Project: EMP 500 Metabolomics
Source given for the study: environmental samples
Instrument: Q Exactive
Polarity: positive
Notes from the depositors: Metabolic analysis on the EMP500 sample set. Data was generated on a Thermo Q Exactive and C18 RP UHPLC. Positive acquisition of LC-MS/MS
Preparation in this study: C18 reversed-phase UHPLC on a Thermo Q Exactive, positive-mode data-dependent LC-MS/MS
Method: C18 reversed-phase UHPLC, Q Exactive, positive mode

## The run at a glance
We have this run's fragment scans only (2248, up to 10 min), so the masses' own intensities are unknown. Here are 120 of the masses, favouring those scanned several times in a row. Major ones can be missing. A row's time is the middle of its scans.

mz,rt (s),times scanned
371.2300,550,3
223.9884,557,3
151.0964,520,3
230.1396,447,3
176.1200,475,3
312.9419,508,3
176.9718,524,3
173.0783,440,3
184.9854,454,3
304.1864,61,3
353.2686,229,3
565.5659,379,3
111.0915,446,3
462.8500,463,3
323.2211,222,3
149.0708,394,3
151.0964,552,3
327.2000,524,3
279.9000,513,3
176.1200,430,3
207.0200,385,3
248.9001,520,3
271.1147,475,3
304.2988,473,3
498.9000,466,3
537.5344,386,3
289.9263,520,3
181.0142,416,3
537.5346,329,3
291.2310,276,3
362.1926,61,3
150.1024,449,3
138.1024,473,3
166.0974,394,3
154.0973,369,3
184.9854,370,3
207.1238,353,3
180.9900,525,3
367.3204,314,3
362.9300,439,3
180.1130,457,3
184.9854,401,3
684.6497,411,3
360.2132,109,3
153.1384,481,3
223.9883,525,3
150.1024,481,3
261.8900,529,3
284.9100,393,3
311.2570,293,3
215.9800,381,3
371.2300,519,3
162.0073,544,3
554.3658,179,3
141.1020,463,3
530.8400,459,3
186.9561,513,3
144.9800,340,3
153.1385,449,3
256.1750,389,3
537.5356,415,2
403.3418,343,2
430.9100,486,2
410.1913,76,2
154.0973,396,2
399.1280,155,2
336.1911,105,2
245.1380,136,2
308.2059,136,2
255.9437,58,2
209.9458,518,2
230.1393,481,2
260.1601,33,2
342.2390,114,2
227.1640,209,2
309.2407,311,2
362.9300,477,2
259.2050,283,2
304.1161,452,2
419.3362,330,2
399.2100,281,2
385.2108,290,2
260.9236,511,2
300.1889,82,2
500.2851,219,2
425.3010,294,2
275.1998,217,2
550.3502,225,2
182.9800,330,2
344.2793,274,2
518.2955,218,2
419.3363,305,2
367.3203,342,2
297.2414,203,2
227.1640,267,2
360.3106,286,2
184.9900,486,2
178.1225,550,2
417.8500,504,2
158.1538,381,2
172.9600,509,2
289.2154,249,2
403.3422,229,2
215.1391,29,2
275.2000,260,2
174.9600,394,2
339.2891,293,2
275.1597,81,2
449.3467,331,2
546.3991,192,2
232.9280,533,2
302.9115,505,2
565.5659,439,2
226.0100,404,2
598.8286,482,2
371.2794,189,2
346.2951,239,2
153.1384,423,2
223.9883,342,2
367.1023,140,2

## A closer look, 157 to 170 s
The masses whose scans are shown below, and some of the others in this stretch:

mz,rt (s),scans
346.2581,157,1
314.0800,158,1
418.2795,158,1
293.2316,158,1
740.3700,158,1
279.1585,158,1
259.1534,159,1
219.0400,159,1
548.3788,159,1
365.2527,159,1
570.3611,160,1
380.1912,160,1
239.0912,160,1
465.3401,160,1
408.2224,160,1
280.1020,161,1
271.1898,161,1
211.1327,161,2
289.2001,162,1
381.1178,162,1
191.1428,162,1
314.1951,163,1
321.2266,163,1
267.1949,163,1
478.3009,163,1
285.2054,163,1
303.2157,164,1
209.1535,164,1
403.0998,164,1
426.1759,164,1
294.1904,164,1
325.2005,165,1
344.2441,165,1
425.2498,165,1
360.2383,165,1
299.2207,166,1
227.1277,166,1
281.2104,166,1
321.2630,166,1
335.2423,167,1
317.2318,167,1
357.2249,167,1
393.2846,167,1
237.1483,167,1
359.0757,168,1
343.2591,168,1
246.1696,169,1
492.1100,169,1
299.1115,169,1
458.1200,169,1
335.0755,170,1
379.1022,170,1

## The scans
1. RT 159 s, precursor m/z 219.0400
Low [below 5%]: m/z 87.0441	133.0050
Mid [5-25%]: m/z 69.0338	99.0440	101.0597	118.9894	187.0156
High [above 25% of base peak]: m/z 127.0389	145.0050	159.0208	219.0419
Small ions: 101.0597 C5H9O2+, 69.0338 C4H5O+. No formula scored well. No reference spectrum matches.

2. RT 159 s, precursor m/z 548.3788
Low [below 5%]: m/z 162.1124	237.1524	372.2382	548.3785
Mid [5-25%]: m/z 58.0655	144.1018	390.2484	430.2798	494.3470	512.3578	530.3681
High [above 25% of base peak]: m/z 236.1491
C28H54NO9+; most likely C28H53NO9 as [M+H]+. No structure assigned. (p = 0.96).
Annotated peaks:
548.3785: precursor
530.3681: C28H52NO8+ (loss of H2O)
512.3578: C28H50NO7+ (loss of 2 H2O)
494.3470: C28H48NO6+ (loss of 3 H2O)
430.2798: C22H40NO7+ (loss of C6H14O2)
390.2484: C19H36NO7+ (loss of C9H18O2)
236.1491: C10H22NO5+
144.1018: C7H14NO2+
58.0655: C3H8N+

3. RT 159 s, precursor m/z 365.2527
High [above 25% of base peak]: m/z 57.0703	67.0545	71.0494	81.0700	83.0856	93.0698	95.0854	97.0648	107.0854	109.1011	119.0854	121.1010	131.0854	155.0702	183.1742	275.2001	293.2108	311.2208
Ion formula probably C18H37O7+. Another ion of the same compound would help confirm this. (p = 0.85).
Annotated peaks:
311.2208: C18H31O4+ (loss of 3 H2O)
293.2108: C18H29O3+
275.2001: C18H27O2+
183.1742: C12H23O+ (loss of C6H14O6)
155.0702: C8H11O3+
131.0854: C10H11+
121.1010: C9H13+
119.0854: C9H11+
109.1011: C8H13+
107.0854: C8H11+
97.0648: C6H9O+
95.0854: C7H11+
93.0698: C7H9+
83.0856: C6H11+
81.0700: C6H9+
71.0494: C4H7O+
67.0545: C5H7+
57.0703: C4H9+

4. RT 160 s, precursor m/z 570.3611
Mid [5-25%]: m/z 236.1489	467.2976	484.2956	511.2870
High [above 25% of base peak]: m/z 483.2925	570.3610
Elutes with scan 2, and the two masses fit one molecule, C28H53NO9, as [M+H]+ there and [M+Na]+ here. Going by this scan only: C30H52NO9+; most likely C30H51NO9 as [M+H]+. No structure assigned. A better scan would help confirm this. (p = 0.71).
Annotated peaks:
570.3610: precursor
483.2925: C26H43O8+ (loss of C4H9NO)
236.1489: C10H22NO5+

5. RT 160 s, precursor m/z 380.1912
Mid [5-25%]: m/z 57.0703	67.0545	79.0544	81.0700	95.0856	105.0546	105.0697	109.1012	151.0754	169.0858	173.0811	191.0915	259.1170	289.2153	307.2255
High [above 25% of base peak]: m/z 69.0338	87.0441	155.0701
C16H30NO9+; most likely C16H26O9 as [M+NH4]+. No structure assigned. A better scan would help confirm this. (p = 0.89).
Annotated peaks:
259.1170: C12H19O6+ (loss of C4H11NO3)
191.0915: C8H15O5+ (loss of C8H15NO4)
173.0811: C8H13O4+
169.0858: C9H13O3+
155.0701: C8H11O3+
151.0754: C9H11O2+
109.1012: C8H13+
105.0697: C8H9+
105.0546: C4H9O3+
95.0856: C7H11+
87.0441: C4H7O2+
81.0700: C6H9+
79.0544: C6H7+
69.0338: C4H5O+
67.0545: C5H7+
57.0703: C4H9+
Structure candidates for C16H26O9 [M+NH4]+, most likely first:
CC(O)CC(=O)OC(C)CC(=O)OC(C)CC(=O)OC(C)CC(=O)O (0.45)
CCC(O)C(=O)OC(CC)C(=O)OC(CC)C(=O)OC(CC)C(=O)O (0.04)
none of these (0.51)

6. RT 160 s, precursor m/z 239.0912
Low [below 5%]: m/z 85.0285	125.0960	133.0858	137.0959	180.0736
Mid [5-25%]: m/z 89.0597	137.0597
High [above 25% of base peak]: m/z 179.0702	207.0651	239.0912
C12H15O5+; most likely C12H14O5 as [M+H]+. No structure assigned. (p = 0.96).
Annotated peaks:
239.0912: precursor
207.0651: C11H11O4+ (loss of CH4O)
179.0702: C10H11O3+ (loss of C2H4O2)
137.0959: C9H13O+ (loss of C3H2O4)
137.0597: C8H9O2+ (loss of C4H6O3)
125.0960: C8H13O+ (loss of C4H2O4)
89.0597: C4H9O2+ (loss of C8H6O3)
85.0285: C4H5O2+ (loss of C8H10O3)

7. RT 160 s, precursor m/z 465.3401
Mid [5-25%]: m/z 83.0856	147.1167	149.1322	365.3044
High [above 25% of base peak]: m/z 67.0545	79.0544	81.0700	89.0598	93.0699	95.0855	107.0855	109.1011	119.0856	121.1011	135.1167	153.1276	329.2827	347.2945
Candidate ion formulas, none certain: C24H49O8+, score 0.61. Top candidate: [M+H]+ of C24H48O8. Assuming C24H49O8+: fragment formulas: 365.3044 C23H41O3+, 347.2945 C23H39O2+, 329.2827 C23H37O+, 153.1276 C10H17O+, 149.1322 C11H17+, 147.1167 C11H15+, 135.1167 C10H15+, 121.1011 C9H13+, 119.0856 C9H11+, 109.1011 C8H13+, 107.0855 C8H11+, 95.0855 C7H11+, 93.0699 C7H9+, 89.0598 C4H9O2+, 83.0856 C6H11+, 81.0700 C6H9+, 79.0544 C6H7+, 67.0545 C5H7+. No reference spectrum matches.

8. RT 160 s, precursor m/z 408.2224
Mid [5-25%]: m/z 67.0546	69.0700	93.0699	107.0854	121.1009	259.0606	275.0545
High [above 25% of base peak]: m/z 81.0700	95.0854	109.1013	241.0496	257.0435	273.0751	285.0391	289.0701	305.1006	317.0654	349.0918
Composition C18H34NO9+; not identified further. A better scan would help confirm this. Some main peaks are unassigned, so the spectrum may be mixed.

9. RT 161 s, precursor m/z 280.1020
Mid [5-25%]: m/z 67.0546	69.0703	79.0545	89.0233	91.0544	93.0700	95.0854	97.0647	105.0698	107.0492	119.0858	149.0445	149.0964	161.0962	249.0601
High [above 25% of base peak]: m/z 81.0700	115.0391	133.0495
Ion formula probably C10H18NO8+. (p = 0.59).
Annotated peaks:
249.0601: C9H13O8+ (loss of CH5N)
149.0445: C5H9O5+ (loss of C5H9NO3)
133.0495: C5H9O4+ (loss of C5H9NO4)
119.0858: C9H11+
115.0391: C5H7O3+ (loss of C5H11NO5)
107.0492: C7H7O+
105.0698: C8H9+
97.0647: C6H9O+ (loss of C4H9NO7)
95.0854: C7H11+ (loss of C3H7NO8)
93.0700: C7H9+ (loss of C3H9NO8)
91.0544: C7H7+
89.0233: C3H5O3+ (loss of C7H13NO5)
81.0700: C6H9+ (loss of C4H9NO8)
79.0545: C6H7+
69.0703: C5H9+
67.0546: C5H7+

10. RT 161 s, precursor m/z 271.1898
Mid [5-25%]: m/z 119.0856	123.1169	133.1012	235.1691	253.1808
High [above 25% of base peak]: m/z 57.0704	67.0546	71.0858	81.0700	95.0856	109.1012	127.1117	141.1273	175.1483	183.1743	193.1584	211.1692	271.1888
Composition C15H27O4+; not identified further. (p = 0.99).
Annotated peaks:
271.1888: precursor
253.1808: C15H25O3+ (loss of H2O)
235.1691: C15H23O2+ (loss of 2 H2O)
211.1692: C13H23O2+ (loss of C2H4O2)
193.1584: C13H21O+ (loss of C2H6O3)
183.1743: C12H23O+ (loss of C3H4O3)
175.1483: C13H19+
141.1273: C9H17O+ (loss of C6H10O3)
133.1012: C10H13+
127.1117: C8H15O+ (loss of C7H12O3)
123.1169: C9H15+ (loss of C6H12O4)
119.0856: C9H11+
109.1012: C8H13+ (loss of C7H14O4)
95.0856: C7H11+ (loss of C8H16O4)
81.0700: C6H9+ (loss of C9H18O4)
71.0858: C5H11+
67.0546: C5H7+
57.0704: C4H9+

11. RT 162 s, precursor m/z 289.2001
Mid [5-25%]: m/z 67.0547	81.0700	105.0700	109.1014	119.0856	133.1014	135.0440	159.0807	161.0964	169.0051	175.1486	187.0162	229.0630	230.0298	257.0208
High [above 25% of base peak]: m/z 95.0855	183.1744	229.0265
C15H29O5+; most likely C15H28O5 as [M+H]+. No structure assigned. A better scan would help confirm this. (p = 0.80).
Annotated peaks:
183.1744: C12H23O+ (loss of C3H6O4)
175.1486: C13H19+
135.0440: C8H7O2+
133.1014: C10H13+
119.0856: C9H11+
109.1014: C8H13+ (loss of C7H16O5)
105.0700: C8H9+
95.0855: C7H11+ (loss of C8H18O5)
81.0700: C6H9+
67.0547: C5H7+

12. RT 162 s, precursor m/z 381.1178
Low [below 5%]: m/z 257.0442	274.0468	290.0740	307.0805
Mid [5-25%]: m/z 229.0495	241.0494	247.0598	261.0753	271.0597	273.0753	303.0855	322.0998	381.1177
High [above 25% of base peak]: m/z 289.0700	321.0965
C18H21O9+; most likely C18H20O9 as [M+H]+. No structure assigned. (p = 0.87).
Annotated peaks:
381.1177: precursor
321.0965: C16H17O7+ (loss of C2H4O2)
307.0805: C15H15O7+ (loss of C3H6O2)
303.0855: C16H15O6+ (loss of C2H6O3)
289.0700: C15H13O6+ (loss of C3H8O3)
273.0753: C15H13O5+ (loss of C3H8O4)
271.0597: C15H11O5+
261.0753: C14H13O5+ (loss of C4H8O4)
247.0598: C13H11O5+ (loss of C5H10O4)
229.0495: C13H9O4+ (loss of C5H12O5)

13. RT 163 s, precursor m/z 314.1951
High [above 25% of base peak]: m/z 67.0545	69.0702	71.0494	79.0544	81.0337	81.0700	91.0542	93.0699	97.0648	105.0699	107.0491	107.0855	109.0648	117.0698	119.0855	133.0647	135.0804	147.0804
C16H28NO5+; most likely C16H24O5 as [M+NH4]+. No structure assigned. (p = 0.99).
Annotated peaks:
147.0804: C10H11O+
135.0804: C9H11O+ (loss of C7H17NO4)
133.0647: C9H9O+
119.0855: C9H11+ (loss of C7H17NO5)
117.0698: C9H9+
109.0648: C7H9O+
107.0855: C8H11+
107.0491: C7H7O+
105.0699: C8H9+
97.0648: C6H9O+
93.0699: C7H9+
91.0542: C7H7+
81.0700: C6H9+
81.0337: C5H5O+
79.0544: C6H7+
71.0494: C4H7O+
69.0702: C5H9+
67.0545: C5H7+

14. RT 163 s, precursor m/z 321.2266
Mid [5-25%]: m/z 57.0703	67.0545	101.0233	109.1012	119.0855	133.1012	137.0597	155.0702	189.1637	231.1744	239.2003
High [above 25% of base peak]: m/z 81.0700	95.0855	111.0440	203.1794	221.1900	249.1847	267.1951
C16H33O6+; most likely C16H32O6 as [M+H]+. No structure assigned. (p = 0.99).
Annotated peaks:
267.1951: C16H27O3+ (loss of 3 H2O)
249.1847: C16H25O2+
239.2003: C15H27O2+
231.1744: C16H23O+
221.1900: C15H25O+
203.1794: C15H23+
189.1637: C14H21+
155.0702: C8H11O3+
137.0597: C8H9O2+
133.1012: C10H13+
119.0855: C9H11+
111.0440: C6H7O2+
109.1012: C8H13+
101.0233: C4H5O3+
95.0855: C7H11+
81.0700: C6H9+
67.0545: C5H7+
57.0703: C4H9+

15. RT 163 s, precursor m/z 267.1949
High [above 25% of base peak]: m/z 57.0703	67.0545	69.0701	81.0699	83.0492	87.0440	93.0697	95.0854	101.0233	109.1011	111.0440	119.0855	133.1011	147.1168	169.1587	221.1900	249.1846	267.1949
Composition C16H27O3+; not identified further. (p = 0.99).
Annotated peaks:
267.1949: precursor
249.1846: C16H25O2+ (loss of H2O)
221.1900: C15H25O+ (loss of CH2O2)
169.1587: C11H21O+ (loss of C5H6O2)
147.1168: C11H15+ (loss of C5H12O3)
133.1011: C10H13+ (loss of C6H14O3)
119.0855: C9H11+ (loss of C7H16O3)
111.0440: C6H7O2+ (loss of C10H20O)
109.1011: C8H13+ (loss of C8H14O3)
101.0233: C4H5O3+ (loss of C12H22)
95.0854: C7H11+ (loss of C9H16O3)
93.0697: C7H9+ (loss of C9H18O3)
87.0440: C4H7O2+ (loss of C12H20O)
83.0492: C5H7O+ (loss of C11H20O2)
81.0699: C6H9+ (loss of C10H18O3)
69.0701: C5H9+ (loss of C11H18O3)
67.0545: C5H7+
57.0703: C4H9+

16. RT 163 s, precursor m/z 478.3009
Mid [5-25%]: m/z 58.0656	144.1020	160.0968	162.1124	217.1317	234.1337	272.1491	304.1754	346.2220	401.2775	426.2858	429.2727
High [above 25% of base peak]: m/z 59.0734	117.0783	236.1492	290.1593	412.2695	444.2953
Candidate ion formulas, none certain: C23H44NO9+, score 0.67. Assuming C23H44NO9+: peaks explained: 412.2695 C22H38NO6+, 346.2220 C17H32NO6+, 304.1754 C14H26NO6+, 290.1593 C13H24NO6+, 272.1491 C13H22NO5+, 236.1492 C10H22NO5+, 234.1337 C10H20NO5+, 162.1124 C7H16NO3+, 160.0968 C7H14NO3+. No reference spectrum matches.

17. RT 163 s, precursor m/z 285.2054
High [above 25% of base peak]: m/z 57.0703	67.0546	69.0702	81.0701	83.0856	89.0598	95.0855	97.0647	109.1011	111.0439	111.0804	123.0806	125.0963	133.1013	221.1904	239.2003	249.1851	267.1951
C16H29O4+; most likely C16H28O4 as [M+H]+. No structure assigned. (p = 0.77).
Annotated peaks:
267.1951: C16H27O3+ (loss of H2O)
249.1851: C16H25O2+ (loss of 2 H2O)
239.2003: C15H27O2+ (loss of CH2O2)
221.1904: C15H25O+ (loss of CH2O2 + H2O)
133.1013: C10H13+
125.0963: C8H13O+ (loss of C8H16O3)
123.0806: C8H11O+ (loss of C8H18O3)
111.0804: C7H11O+ (loss of C9H18O3)
111.0439: C6H7O2+ (loss of C10H22O2)
109.1011: C8H13+ (loss of C8H16O4)
97.0647: C6H9O+ (loss of C10H20O3)
95.0855: C7H11+ (loss of C9H18O4)
83.0856: C6H11+
81.0701: C6H9+
69.0702: C5H9+
67.0546: C5H7+
57.0703: C4H9+

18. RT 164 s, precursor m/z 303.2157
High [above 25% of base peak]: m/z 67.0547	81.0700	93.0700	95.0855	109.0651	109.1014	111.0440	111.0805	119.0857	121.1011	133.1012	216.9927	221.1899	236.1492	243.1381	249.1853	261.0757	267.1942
Neutral losses: 2 H2O to 267.1942, 3 H2O to 249.1853. Small ions: 133.1012 C10H13+, 121.1011 C9H13+, 119.0857 C9H11+, 111.0805 C7H11O+, 109.1014 C8H13+, 95.0855 C7H11+, 93.0700 C7H9+, 81.0700 C6H9+, 67.0547 C5H7+. No formula scored well. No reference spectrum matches.

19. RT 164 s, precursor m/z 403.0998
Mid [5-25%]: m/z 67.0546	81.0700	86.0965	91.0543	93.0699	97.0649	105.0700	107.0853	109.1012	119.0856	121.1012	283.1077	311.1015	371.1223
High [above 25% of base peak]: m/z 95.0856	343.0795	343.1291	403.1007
Comes out with scan 12, and the two masses fit one molecule, C18H20O9, as [M+H]+ there and [M+Na]+ here. Without that clue: Neutral losses: C2H4O2 to 343.0795. Small ions: 121.1012 C9H13+, 119.0856 C9H11+, 109.1012 C8H13+, 107.0853 C8H11+, 105.0700 C8H9+, 97.0649 C6H9O+, 95.0856 C7H11+, 93.0699 C7H9+, 91.0543 C7H7+, 86.0965 C5H12N+, 81.0700 C6H9+, 67.0546 C5H7+. Often a marker: 91.0543 (benzyl or tropylium), 86.0965 (leucine or isoleucine immonium); isomers are possible. No formula scored well. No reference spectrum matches.

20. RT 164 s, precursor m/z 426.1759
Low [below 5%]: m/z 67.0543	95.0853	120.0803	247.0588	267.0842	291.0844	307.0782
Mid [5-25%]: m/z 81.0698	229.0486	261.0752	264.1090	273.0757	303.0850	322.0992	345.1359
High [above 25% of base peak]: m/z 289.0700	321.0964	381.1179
Neutral losses: C2H7N to 381.1179. Small ions: 81.0698 C6H9+. No formula scored well. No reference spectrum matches.

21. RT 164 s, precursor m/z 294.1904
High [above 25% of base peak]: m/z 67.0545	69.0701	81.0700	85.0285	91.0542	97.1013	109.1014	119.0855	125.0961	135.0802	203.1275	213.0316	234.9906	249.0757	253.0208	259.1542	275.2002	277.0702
C13H28NO6+; most likely C13H24O6 as [M+NH4]+. No structure assigned. A better scan would help confirm this. (p = 0.93).
Annotated peaks:
259.1542: C13H23O5+ (loss of H2O + NH3)
203.1275: C10H19O4+ (loss of C3H9NO2)
135.0802: C9H11O+
125.0961: C8H13O+
119.0855: C9H11+
109.1014: C8H13+
97.1013: C7H13+ (loss of C6H15NO6)
91.0542: C7H7+
85.0285: C4H5O2+
81.0700: C6H9+
69.0701: C5H9+
67.0545: C5H7+
Structure candidates for C13H24O6 [M+NH4]+, most likely first:
9-O-(2,3-dihydroxypropyl) 1-O-methyl nonanedioate, COC(=O)CCCCCCCC(=O)OCC(O)CO (in silico) (0.08)
COC(=O)CCCCCCCC(=O)OC(CO)CO (in silico) (0.03)
none of these (0.89)

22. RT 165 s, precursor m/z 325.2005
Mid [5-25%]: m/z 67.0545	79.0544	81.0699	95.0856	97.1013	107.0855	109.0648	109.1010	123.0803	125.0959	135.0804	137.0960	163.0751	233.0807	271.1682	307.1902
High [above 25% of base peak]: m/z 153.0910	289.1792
Composition C18H29O5+; not identified further. (p = 1.00).
Annotated peaks:
307.1902: C18H27O4+ (loss of H2O)
289.1792: C18H25O3+ (loss of 2 H2O)
271.1682: C18H23O2+ (loss of 3 H2O)
163.0751: C10H11O2+ (loss of C8H18O3)
153.0910: C9H13O2+ (loss of C9H16O3)
137.0960: C9H13O+ (loss of C9H16O4)
135.0804: C9H11O+ (loss of C9H18O4)
125.0959: C8H13O+
123.0803: C8H11O+
109.1010: C8H13+
109.0648: C7H9O+
107.0855: C8H11+
97.1013: C7H13+
95.0856: C7H11+
81.0699: C6H9+
79.0544: C6H7+
67.0545: C5H7+

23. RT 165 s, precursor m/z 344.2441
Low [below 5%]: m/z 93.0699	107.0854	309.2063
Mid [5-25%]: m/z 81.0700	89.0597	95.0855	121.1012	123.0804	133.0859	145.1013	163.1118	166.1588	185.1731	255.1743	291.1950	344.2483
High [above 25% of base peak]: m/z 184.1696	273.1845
Ion formula probably C18H34NO5+. A better scan would help confirm this. (p = 0.83).
Annotated peaks:
309.2063: C18H29O4+ (loss of H2O + NH3)
291.1950: C18H27O3+ (loss of 2 H2O + NH3)
273.1845: C18H25O2+
255.1743: C18H23O+
184.1696: C11H22NO+ (loss of C7H12O4)
166.1588: C11H20N+ (loss of C7H14O5)
163.1118: C11H15O+
145.1013: C11H13+
123.0804: C8H11O+
121.1012: C9H13+
107.0854: C8H11+
95.0855: C7H11+
93.0699: C7H9+
81.0700: C6H9+

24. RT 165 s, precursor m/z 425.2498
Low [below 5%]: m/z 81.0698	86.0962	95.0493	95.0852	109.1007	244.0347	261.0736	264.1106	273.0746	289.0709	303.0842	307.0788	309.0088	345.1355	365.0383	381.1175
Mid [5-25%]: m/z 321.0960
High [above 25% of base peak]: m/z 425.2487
Small ions: 109.1007 C8H13+, 95.0852 C7H11+, 95.0493 C6H7O+, 86.0962 C5H12N+, 81.0698 C6H9+. No formula scored well. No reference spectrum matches.

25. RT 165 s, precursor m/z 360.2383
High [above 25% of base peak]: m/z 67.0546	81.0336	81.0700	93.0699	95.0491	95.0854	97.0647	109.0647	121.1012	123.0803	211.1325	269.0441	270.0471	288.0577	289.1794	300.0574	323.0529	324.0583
C18H34NO6+; most likely C18H30O6 as [M+NH4]+. No structure assigned. A better scan would help confirm this. (p = 0.82).
Annotated peaks:
289.1794: C18H25O3+
211.1325: C12H19O3+ (loss of C6H15NO3)
123.0803: C8H11O+
121.1012: C9H13+
109.0647: C7H9O+
97.0647: C6H9O+
95.0854: C7H11+
95.0491: C6H7O+
93.0699: C7H9+
81.0700: C6H9+
81.0336: C5H5O+
67.0546: C5H7+

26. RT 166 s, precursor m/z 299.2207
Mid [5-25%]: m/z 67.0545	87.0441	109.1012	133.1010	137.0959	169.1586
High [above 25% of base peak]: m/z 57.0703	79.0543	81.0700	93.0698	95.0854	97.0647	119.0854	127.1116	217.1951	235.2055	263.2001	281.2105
Composition C17H31O4+; not identified further. (p = 1.00).
Annotated peaks:
281.2105: C17H29O3+ (loss of H2O)
263.2001: C17H27O2+ (loss of 2 H2O)
235.2055: C16H27O+ (loss of CH2O2 + H2O)
217.1951: C16H25+
169.1586: C11H21O+ (loss of C6H10O3)
137.0959: C9H13O+ (loss of C8H18O3)
133.1010: C10H13+
127.1116: C8H15O+ (loss of C9H16O3)
119.0854: C9H11+
109.1012: C8H13+ (loss of C9H18O4)
97.0647: C6H9O+
95.0854: C7H11+
93.0698: C7H9+
87.0441: C4H7O2+
81.0700: C6H9+
79.0543: C6H7+
67.0545: C5H7+
57.0703: C4H9+

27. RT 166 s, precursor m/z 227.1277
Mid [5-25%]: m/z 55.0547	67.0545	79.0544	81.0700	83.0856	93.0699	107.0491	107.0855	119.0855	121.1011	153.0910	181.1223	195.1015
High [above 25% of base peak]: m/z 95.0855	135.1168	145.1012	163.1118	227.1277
Composition C12H19O4+; not identified further. (p = 1.00).
Annotated peaks:
227.1277: precursor
195.1015: C11H15O3+ (loss of CH4O)
181.1223: C11H17O2+ (loss of CH2O2)
163.1118: C11H15O+ (loss of CH2O2 + H2O)
153.0910: C9H13O2+ (loss of C3H6O2)
145.1012: C11H13+
135.1168: C10H15+ (loss of C2H4O4)
121.1011: C9H13+ (loss of C3H6O4)
119.0855: C9H11+ (loss of C3H8O4)
107.0855: C8H11+ (loss of C4H8O4)
107.0491: C7H7O+ (loss of C5H12O3)
95.0855: C7H11+ (loss of C5H8O4)
93.0699: C7H9+ (loss of C5H10O4)
83.0856: C6H11+ (loss of C6H8O4)
81.0700: C6H9+ (loss of C6H10O4)
79.0544: C6H7+ (loss of C6H12O4)
67.0545: C5H7+ (loss of C7H12O4)
55.0547: C4H7+ (loss of C8H12O4)

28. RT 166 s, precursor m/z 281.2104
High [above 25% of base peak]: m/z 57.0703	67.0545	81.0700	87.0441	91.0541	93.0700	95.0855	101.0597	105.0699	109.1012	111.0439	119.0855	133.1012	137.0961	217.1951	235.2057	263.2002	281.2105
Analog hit: 8-hydroxy-8-(3-octyloxiran-2-yl)octanoic acid | CCCCCCCCC1OC1C(O)CCCCCCC(=O)O | [M+H-2H2O]+ | delta +1.9793 | +O -CH2. Ion formula C17H29O3+. The scaffold is a hypothesis.
Annotated peaks:
281.2105: precursor
263.2002: C17H27O2+ (loss of H2O)
235.2057: C16H27O+ (loss of CH2O2)
137.0961: C9H13O+ (loss of C8H16O2)
133.1012: C10H13+ (loss of C7H16O3)
119.0855: C9H11+ (loss of C8H18O3)
111.0439: C6H7O2+ (loss of C11H22O)
109.1012: C8H13+ (loss of C9H16O3)
105.0699: C8H9+ (loss of C9H20O3)
95.0855: C7H11+ (loss of C10H18O3)
93.0700: C7H9+ (loss of C10H20O3)
91.0541: C7H7+ (loss of C10H22O3)
87.0441: C4H7O2+ (loss of C13H22O)
81.0700: C6H9+
67.0545: C5H7+
57.0703: C4H9+

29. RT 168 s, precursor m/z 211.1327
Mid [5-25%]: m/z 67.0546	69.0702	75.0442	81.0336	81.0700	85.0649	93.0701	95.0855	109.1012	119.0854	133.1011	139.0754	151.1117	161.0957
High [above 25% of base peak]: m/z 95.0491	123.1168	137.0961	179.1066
Composition C12H19O3+; not identified further. (p = 1.00).
Annotated peaks:
179.1066: C11H15O2+ (loss of CH4O)
161.0957: C11H13O+
151.1117: C10H15O+ (loss of C2H4O2)
139.0754: C8H11O2+ (loss of C4H8O)
137.0961: C9H13O+ (loss of C3H6O2)
133.1011: C10H13+ (loss of C2H6O3)
123.1168: C9H15+ (loss of C3H4O3)
119.0854: C9H11+ (loss of C3H8O3)
109.1012: C8H13+ (loss of C4H6O3)
95.0855: C7H11+ (loss of C5H8O3)
95.0491: C6H7O+ (loss of C6H12O2)
93.0701: C7H9+ (loss of C5H10O3)
85.0649: C5H9O+ (loss of C7H10O2)
81.0700: C6H9+ (loss of C6H10O3)
81.0336: C5H5O+ (loss of C7H14O2)
75.0442: C3H7O2+ (loss of C9H12O)
69.0702: C5H9+ (loss of C7H10O3)
67.0546: C5H7+ (loss of C7H12O3)

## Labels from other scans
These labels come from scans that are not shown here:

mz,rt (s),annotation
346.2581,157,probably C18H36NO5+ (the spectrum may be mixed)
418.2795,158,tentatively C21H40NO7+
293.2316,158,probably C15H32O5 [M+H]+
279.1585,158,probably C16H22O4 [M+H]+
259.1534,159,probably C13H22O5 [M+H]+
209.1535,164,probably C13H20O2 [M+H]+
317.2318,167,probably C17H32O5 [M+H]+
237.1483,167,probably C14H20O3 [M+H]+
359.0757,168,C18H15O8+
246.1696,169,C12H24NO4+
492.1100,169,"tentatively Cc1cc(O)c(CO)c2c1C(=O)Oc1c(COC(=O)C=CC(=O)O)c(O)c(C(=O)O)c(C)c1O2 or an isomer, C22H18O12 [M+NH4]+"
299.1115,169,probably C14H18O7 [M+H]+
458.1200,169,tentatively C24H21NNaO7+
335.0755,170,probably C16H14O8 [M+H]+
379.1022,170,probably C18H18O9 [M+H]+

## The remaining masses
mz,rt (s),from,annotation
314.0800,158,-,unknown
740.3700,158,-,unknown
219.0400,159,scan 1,unknown
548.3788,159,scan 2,probably C28H53NO9 [M+H]+
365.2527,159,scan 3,tentatively C18H37O7+
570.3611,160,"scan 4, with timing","probably C30H51NO9 [M+H]+, though it may just be [M+Na]+ of the molecule that gives 548.3788 (C28H53NO9)"
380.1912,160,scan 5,probably C16H26O9 [M+NH4]+
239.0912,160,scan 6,probably C12H14O5 [M+H]+
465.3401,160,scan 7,unknown
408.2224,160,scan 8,probably C18H34NO9+ (the spectrum may be mixed)
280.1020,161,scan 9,tentatively C10H18NO8+
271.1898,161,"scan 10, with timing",probably [M+H-H2O]+ of the molecule that gives 289.2001 (C15H28O5)
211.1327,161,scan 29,C12H19O3+
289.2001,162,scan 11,probably C15H28O5 [M+H]+
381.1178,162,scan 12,probably C18H20O9 [M+H]+
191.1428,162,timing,probably [M+H-H2O]+ of the molecule that gives 209.1535 (C13H20O2)
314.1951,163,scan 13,probably C16H24O5 [M+NH4]+
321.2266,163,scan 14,probably C16H32O6 [M+H]+
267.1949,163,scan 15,C16H27O3+
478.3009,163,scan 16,unknown
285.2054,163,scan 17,probably C16H28O4 [M+H]+
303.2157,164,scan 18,unknown
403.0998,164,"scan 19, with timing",probably [M+Na]+ of the molecule that gives 381.1178 (C18H20O9)
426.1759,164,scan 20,unknown
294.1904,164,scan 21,probably C13H24O6 [M+NH4]+
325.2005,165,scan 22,C18H29O5+
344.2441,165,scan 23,tentatively C18H34NO5+
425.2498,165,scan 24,unknown
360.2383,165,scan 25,probably C18H30O6 [M+NH4]+
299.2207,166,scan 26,C17H31O4+
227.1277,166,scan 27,C12H19O4+
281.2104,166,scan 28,C17H29O3+
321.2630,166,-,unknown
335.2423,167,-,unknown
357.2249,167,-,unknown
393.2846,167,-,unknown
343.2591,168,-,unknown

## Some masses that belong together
- At 162 s, 2 masses probably come from one molecule, C15H28O5: 289.2001 [M+H]+ and 271.1898 [M+H-H2O]+.
- At 162 s, 2 masses probably come from one molecule, C18H20O9: 381.1178 [M+H]+ and 403.0998 [M+Na]+.
- At 164 s, 2 masses probably come from one molecule, C13H20O2: 209.1535 [M+H]+ and 191.1428 [M+H-H2O]+.